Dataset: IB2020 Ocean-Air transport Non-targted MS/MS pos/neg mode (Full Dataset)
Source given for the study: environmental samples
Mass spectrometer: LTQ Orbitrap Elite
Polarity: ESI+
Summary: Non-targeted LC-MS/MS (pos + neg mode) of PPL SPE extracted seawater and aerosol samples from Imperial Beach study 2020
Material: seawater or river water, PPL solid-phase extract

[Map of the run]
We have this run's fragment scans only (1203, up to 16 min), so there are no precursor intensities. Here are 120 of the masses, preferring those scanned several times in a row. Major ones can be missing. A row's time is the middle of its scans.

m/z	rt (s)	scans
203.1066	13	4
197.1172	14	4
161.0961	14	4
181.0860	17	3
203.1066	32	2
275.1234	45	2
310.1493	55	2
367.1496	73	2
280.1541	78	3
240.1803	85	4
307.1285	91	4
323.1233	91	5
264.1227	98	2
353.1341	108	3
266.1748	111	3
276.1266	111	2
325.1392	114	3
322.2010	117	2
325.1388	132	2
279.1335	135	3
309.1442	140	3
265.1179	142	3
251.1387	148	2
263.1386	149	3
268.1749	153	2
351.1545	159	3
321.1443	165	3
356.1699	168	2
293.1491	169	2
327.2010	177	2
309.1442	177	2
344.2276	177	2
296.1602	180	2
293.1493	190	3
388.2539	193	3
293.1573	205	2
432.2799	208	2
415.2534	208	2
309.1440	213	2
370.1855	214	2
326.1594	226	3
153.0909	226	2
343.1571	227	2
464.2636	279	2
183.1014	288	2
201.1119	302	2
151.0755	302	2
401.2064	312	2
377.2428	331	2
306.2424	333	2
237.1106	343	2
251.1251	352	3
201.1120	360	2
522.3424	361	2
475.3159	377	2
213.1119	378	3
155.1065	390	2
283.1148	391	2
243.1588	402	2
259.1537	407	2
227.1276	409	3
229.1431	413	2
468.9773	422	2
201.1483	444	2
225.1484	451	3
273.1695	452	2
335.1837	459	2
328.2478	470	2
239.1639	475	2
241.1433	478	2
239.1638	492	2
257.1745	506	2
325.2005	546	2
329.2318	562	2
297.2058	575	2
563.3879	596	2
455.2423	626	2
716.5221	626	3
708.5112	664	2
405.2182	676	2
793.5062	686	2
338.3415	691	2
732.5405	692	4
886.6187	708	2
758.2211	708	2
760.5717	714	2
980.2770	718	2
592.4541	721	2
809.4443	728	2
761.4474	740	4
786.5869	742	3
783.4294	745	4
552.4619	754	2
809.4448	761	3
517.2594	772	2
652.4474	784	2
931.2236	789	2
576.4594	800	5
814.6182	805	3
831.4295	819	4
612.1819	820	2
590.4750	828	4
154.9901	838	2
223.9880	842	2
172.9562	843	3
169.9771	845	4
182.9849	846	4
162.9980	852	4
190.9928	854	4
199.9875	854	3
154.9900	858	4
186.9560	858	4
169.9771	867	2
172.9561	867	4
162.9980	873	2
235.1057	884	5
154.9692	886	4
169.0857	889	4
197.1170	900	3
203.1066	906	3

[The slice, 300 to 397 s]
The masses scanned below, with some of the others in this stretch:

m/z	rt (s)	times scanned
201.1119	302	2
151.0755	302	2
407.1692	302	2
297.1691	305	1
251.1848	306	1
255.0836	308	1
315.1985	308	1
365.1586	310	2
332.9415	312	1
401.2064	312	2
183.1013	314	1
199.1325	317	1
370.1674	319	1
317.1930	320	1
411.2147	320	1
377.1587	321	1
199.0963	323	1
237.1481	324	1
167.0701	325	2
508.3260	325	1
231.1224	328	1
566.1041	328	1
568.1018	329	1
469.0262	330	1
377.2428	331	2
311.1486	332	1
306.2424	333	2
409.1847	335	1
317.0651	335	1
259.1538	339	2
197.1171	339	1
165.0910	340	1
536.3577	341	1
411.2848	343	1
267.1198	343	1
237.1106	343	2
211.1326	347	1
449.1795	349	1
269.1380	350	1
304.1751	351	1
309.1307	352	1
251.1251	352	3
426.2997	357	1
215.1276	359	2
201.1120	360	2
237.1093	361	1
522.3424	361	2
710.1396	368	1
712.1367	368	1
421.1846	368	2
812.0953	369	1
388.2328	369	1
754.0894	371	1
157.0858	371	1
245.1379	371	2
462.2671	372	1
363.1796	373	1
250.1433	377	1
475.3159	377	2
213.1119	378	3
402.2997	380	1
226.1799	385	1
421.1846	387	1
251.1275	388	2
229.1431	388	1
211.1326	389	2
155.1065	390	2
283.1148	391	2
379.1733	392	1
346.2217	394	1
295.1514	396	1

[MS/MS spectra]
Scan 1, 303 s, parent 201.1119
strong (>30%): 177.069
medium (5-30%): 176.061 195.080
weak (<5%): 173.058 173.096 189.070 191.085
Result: Best ion formula, uncertain: C10H17O4+. This ion alone may not settle the call.

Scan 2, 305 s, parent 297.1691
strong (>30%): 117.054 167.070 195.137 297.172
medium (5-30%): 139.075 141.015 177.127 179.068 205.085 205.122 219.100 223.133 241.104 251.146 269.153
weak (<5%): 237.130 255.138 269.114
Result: Best ion formula, uncertain: C16H25O5+. Confidence 0.82.
Assigned peaks: 117.054 = C5H9O3+; 139.075 = C8H11O2+; 167.070 = C9H11O3+; 177.127 = C12H17O+; 195.137 = C12H19O2+; 205.122 = C13H17O2+; 219.100 = C13H15O3+; 223.133 = C13H19O3+; 297.172 = C16H25O5+ precursor

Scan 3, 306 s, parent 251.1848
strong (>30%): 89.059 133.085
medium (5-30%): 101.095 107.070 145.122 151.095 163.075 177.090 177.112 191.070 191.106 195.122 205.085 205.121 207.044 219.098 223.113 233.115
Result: [M+H]+ of C12H26O5; best candidate, uncertain: Tetraethyleneglycol monobutyl ether, CCCCOCCOCCOCCOCCO. Confidence 0.67.
Candidates for C12H26O5 [M+H]+, with the chance of each: Tetraethyleneglycol monobutyl ether, CCCCOCCOCCOCCOCCO, p=0.67; something else, p=0.33
Assigned peaks: 89.059 = C4H9O2+; 101.095 = C6H13O+; 107.070 = C4H11O3+; 133.085 = C6H13O3+; 145.122 = C8H17O2+; 151.095 = C6H15O4+; 177.112 = C8H17O4+; 195.122 = C8H19O5+

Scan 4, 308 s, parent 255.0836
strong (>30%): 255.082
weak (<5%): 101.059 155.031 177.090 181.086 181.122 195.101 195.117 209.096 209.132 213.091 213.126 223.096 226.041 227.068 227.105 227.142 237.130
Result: Reads as calcium adduct ion (CaC10H19N2OS+). Confidence 0.59.

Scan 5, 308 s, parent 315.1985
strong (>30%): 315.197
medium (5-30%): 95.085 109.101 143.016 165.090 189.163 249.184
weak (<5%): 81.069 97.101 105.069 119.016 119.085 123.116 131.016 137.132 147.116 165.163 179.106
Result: Ranked ion formulas (unconfirmed): C17H31O3S+ 0.67. Assuming C17H31O3S+: fragment formulas: 249.184 C16H25O2+, 189.163 C14H21+, 179.106 C11H15O2+, 165.163 C12H21+, 165.090 C10H13O2+, 147.116 C11H15+, 143.016 C6H7O2S+, 137.132 C10H17+, 131.016 C5H7O2S+, 123.116 C9H15+, 119.085 C9H11+, 119.016 C4H7O2S+, 109.101 C8H13+, 105.069 C8H9+, 97.101 C7H13+, 95.085 C7H11+, 81.069 C6H9+. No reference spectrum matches.

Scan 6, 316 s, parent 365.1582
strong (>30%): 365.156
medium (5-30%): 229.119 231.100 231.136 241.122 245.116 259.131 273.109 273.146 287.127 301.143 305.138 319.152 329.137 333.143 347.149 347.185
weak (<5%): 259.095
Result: Likely formula C19H24O7 ([M+H]+, ion C19H25O7+). Confidence 0.92.
Assigned peaks: 231.100 = C14H15O3+; 231.136 = C15H19O2+; 241.122 = C16H17O2+; 245.116 = C15H17O3+; 259.095 = C15H15O4+; 259.131 = C16H19O3+; 287.127 = C17H19O4+; 301.143 = C18H21O4+; 319.152 = C18H23O5+; 329.137 = C19H21O5+; 365.156 = C19H25O7+ precursor

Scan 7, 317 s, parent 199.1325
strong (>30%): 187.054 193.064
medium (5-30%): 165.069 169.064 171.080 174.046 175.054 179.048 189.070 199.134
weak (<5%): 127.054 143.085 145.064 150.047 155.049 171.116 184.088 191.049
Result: Best ion formula, uncertain: C11H19O3+. This ion alone may not settle the call.

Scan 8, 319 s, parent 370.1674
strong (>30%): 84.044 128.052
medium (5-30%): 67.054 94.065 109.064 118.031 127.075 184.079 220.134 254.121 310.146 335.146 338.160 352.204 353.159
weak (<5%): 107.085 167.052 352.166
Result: Likely formula C18H27NO5S ([M+H]+, ion C18H28NO5S+). Confidence 0.82.
Assigned peaks: 67.054 = C5H7+; 84.044 = C4H6NO+; 94.065 = C6H8N+; 107.085 = C8H11+; 109.064 = C7H9O+; 118.031 = C4H8NOS+; 127.075 = C7H11O2+; 128.052 = C6H10NS+; 167.052 = C9H11OS+; 184.079 = C9H14NOS+; 254.121 = C13H20NO2S+; 310.146 = C16H24NO3S+

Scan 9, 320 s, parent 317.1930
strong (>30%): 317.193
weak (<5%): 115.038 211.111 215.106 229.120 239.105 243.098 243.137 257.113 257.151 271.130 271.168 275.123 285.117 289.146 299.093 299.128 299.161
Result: Reads as calcium adduct ion (CaC14H33N2OS+). Confidence 0.62.

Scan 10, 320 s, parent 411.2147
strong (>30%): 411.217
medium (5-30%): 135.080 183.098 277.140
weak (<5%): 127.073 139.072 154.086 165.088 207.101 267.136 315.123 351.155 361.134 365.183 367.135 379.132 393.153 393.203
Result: Losses from the precursor: H2O to 393.203. By mass alone: 135.080 C9H11O+. No confident formula. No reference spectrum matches.

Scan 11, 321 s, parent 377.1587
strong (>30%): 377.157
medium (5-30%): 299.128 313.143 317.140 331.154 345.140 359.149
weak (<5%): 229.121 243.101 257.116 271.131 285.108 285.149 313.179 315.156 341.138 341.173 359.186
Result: Likely formula C20H24O7 ([M+H]+, ion C20H25O7+).

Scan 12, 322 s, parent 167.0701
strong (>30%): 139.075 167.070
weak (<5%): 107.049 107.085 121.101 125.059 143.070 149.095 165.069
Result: Composition C9H11O3+; not identified further. A better scan would help confirm this. Confidence 0.96.
Assigned peaks: 125.059 = C7H9O2+; 139.075 = C8H11O2+; 167.070 = C9H11O3+ precursor

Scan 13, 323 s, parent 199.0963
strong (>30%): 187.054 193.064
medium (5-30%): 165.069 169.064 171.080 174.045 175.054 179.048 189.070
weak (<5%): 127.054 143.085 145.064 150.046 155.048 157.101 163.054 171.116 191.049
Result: Composition C10H15O4+; not identified further. A better scan would help confirm this.

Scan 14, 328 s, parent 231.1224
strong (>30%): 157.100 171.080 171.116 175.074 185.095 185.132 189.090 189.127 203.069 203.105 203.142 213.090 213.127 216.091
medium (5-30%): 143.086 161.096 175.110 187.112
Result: Best ion formula, uncertain: C11H19O5+. This ion alone may not settle the call.

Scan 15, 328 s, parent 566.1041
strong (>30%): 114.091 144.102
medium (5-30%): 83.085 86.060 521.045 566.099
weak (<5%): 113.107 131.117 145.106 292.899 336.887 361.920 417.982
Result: By mass alone: 144.102 C7H14NO2+, 114.091 C6H12NO+, 86.060 C4H8NO+, 83.085 C6H11+. No confident formula. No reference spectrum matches.

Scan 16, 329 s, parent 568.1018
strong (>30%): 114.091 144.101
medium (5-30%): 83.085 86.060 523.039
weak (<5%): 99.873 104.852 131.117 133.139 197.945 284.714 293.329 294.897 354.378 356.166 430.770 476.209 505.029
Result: By mass alone: 144.101 C7H14NO2+, 114.091 C6H12NO+, 86.060 C4H8NO+, 83.085 C6H11+. No confident formula. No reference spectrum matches.

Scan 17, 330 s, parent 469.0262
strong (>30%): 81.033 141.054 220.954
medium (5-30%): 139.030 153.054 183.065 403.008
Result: By mass alone: 153.054 C8H9O3+, 141.054 C7H9O3+, 81.033 C5H5O+. No confident formula. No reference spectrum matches.

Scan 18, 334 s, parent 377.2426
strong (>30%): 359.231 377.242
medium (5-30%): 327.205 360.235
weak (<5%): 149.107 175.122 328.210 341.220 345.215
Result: Best ion formula, uncertain: C21H33N2O4+. Confidence 0.84.
Assigned peaks: 175.122 = C11H15N2+; 327.205 = C20H27N2O2+; 345.215 = C20H29N2O3+; 359.231 = C21H31N2O3+; 377.242 = C21H33N2O4+ precursor

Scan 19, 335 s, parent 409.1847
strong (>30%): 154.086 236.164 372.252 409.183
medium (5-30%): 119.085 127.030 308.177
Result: Best ion formula, uncertain: C21H29O8+. A better scan would help confirm this.

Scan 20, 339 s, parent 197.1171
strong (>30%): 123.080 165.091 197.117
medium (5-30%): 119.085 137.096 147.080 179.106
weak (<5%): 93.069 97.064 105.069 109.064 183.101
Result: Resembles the [M+H]+ spectrum of Methyl jasmonate (CCC=CCC1C(=O)CCC1CC(=O)OC, m/z 225.1485); the precursor differs by -C2H4. Likely C11H16O3, observed as [M+H]+. Treat the relationship as a lead only.
Assigned peaks: 93.069 = C7H9+; 97.064 = C6H9O+; 105.069 = C8H9+; 109.064 = C7H9O+; 119.085 = C9H11+; 123.080 = C8H11O+; 137.096 = C9H13O+; 147.080 = C10H11O+; 165.091 = C10H13O2+; 179.106 = C11H15O2+; 197.117 = C11H17O3+ precursor

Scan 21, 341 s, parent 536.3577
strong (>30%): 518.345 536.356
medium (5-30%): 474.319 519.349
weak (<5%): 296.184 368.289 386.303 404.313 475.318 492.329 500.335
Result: Best ion formula, uncertain: C30H50NO7+. Confidence 0.83.
Assigned peaks: 296.184 = C16H26NO4+; 474.319 = C28H44NO5+; 500.335 = C30H46NO5+; 518.345 = C30H48NO6+; 536.356 = C30H50NO7+ precursor

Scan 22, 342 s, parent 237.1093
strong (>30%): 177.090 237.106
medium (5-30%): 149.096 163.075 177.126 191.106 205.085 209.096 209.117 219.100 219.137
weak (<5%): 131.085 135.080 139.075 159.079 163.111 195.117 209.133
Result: Best ion formula, uncertain: C11H18NaO4+. Possibly formed in the source.

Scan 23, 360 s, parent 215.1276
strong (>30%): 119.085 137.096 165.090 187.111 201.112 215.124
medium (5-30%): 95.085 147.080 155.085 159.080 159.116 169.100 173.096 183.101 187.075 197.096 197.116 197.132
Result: Likely formula C11H18O4 ([M+H]+, ion C11H19O4+). Confidence 0.95.
Assigned peaks: 95.085 = C7H11+; 119.085 = C9H11+; 137.096 = C9H13O+; 147.080 = C10H11O+; 165.090 = C10H13O2+; 183.101 = C10H15O3+; 197.116 = C11H17O3+; 201.112 = C10H17O4+; 215.124 = C11H19O4+ precursor

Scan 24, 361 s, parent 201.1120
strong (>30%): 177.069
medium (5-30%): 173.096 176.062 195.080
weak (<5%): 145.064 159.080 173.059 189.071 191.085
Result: Composition C10H17O4+; not identified further. Possibly formed in the source.

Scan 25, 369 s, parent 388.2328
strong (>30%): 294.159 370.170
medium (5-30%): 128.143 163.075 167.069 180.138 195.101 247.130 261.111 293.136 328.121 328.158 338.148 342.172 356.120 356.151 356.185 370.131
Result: By mass alone: 128.143 C8H18N+. No confident formula. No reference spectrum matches.

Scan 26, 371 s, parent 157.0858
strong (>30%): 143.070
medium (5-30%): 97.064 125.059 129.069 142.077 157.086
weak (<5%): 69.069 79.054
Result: Composition C8H13O3+; not identified further. Confidence 1.00.
Assigned peaks: 79.054 = C6H7+; 97.064 = C6H9O+; 125.059 = C7H9O2+; 143.070 = C7H11O3+; 157.086 = C8H13O3+ precursor

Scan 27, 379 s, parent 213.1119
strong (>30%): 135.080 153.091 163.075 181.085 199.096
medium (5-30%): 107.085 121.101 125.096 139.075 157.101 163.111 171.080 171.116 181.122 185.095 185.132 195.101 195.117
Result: Likely formula C11H16O4 ([M+H]+, ion C11H17O4+). Confidence 0.95.
Assigned peaks: 107.085 = C8H11+; 121.101 = C9H13+; 125.096 = C8H13O+; 135.080 = C9H11O+; 139.075 = C8H11O2+; 153.091 = C9H13O2+; 163.075 = C10H11O2+; 181.085 = C10H13O3+; 195.101 = C11H15O3+; 199.096 = C10H15O4+

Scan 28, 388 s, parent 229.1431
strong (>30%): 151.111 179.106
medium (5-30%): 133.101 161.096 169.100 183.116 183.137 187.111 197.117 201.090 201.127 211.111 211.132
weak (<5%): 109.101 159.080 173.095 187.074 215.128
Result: Likely formula C12H20O4 ([M+H]+, ion C12H21O4+). Confidence 0.94.
Assigned peaks: 109.101 = C8H13+; 133.101 = C10H13+; 151.111 = C10H15O+; 161.096 = C11H13O+; 179.106 = C11H15O2+; 183.137 = C11H19O2+; 197.117 = C11H17O3+; 211.132 = C12H19O3+; 215.128 = C11H19O4+

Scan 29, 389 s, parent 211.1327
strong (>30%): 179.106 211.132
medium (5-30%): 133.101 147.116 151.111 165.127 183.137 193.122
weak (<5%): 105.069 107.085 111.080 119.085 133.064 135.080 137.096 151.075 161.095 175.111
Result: Comes out with scan 28, and together they fit one molecule, C12H20O4, as [M+H]+ there and [M+H-H2O]+ here. So this ion is probably C12H19O3+.
Assigned peaks: 105.069 = C8H9+; 107.085 = C8H11+; 111.080 = C7H11O+; 119.085 = C9H11+; 133.101 = C10H13+; 135.080 = C9H11O+; 137.096 = C9H13O+; 147.116 = C11H15+; 151.075 = C9H11O2+; 151.111 = C10H15O+; 161.095 = C11H13O+; 165.127 = C11H17O+; 175.111 = C12H15O+; 179.106 = C11H15O2+; 193.122 = C12H17O2+; 211.132 = C12H19O3+ precursor

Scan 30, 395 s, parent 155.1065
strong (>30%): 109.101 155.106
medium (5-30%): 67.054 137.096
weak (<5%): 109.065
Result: Likely formula C9H14O2 ([M+H]+, ion C9H15O2+). Confidence 0.96.
Candidates for C9H14O2 [M+H]+, with the chance of each: 2-nonen-4-olide, CCCCCC1C=CC(=O)O1, p=0.43; 2-butan-2-yl-2,3-dihydropyran-6-one, CCC(C)C1CC=CC(=O)O1, p=0.05; 2-butyl-3-methyl-2H-furan-5-one, CCCCC1OC(=O)C=C1C, p=0.03; something else, p=0.49
Assigned peaks: 67.054 = C5H7+; 109.101 = C8H13+; 137.096 = C9H13O+; 155.106 = C9H15O2+ precursor

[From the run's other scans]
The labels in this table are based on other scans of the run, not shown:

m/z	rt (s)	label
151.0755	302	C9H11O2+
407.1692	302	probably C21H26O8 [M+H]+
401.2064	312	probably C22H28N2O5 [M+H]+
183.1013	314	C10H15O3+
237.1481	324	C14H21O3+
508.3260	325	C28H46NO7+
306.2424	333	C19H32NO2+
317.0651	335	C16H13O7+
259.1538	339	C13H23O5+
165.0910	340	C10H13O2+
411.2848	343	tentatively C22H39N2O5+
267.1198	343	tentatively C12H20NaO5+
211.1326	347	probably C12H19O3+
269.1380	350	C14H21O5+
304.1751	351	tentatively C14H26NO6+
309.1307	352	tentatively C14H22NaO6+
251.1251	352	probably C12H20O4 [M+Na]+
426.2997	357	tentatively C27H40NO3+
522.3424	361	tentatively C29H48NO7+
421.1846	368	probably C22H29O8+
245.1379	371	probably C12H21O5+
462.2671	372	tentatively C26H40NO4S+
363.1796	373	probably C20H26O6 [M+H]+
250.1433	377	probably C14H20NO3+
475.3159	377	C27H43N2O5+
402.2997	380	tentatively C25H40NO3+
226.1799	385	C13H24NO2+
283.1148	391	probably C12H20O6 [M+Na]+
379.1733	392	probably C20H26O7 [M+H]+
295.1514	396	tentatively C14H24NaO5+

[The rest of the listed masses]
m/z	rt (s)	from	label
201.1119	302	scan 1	tentatively C10H17O4+
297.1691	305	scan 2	tentatively C16H25O5+
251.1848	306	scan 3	tentatively Tetraethyleneglycol monobutyl ether, C12H26O5 [M+H]+, usually a lab contaminant
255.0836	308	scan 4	probably a calcium adduct ion
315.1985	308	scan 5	unlabelled
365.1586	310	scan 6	probably C19H24O7 [M+H]+
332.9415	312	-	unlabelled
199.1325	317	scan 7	tentatively C11H19O3+
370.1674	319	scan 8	probably C18H27NO5S [M+H]+
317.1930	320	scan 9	probably a calcium adduct ion
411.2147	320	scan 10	unlabelled
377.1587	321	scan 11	probably C20H24O7 [M+H]+
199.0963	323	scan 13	probably C10H15O4+
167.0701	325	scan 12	probably C9H11O3+
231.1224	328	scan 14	tentatively C11H19O5+
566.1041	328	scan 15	unlabelled
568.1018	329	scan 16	unlabelled
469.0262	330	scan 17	unlabelled
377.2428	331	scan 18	tentatively C21H33N2O4+
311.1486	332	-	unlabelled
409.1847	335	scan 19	tentatively C21H29O8+
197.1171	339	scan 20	probably C11H16O3 [M+H]+
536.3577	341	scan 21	tentatively C30H50NO7+
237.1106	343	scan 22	tentatively C11H18NaO4+
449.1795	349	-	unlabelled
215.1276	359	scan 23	probably C11H18O4 [M+H]+
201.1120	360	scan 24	probably C10H17O4+
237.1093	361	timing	probably [M+Na]+ of the molecule that gives 215.1276 (C11H18O4)
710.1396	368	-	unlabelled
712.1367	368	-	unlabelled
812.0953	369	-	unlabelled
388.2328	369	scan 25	unlabelled
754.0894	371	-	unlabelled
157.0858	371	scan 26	C8H13O3+
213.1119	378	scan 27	probably C11H16O4 [M+H]+
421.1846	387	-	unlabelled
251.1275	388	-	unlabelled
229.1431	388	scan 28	probably C12H20O4 [M+H]+
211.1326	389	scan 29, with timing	probably [M+H-H2O]+ of the molecule that gives 229.1431 (C12H20O4)
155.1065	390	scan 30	probably C9H14O2 [M+H]+
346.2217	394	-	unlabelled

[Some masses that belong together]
- At 359 s, 2 masses probably come from one molecule, C11H18O4: 215.1276 [M+H]+ and 237.1093 [M+Na]+.
- At 388 s, 2 masses probably come from one molecule, C12H20O4: 229.1431 [M+H]+ and 211.1326 [M+H-H2O]+.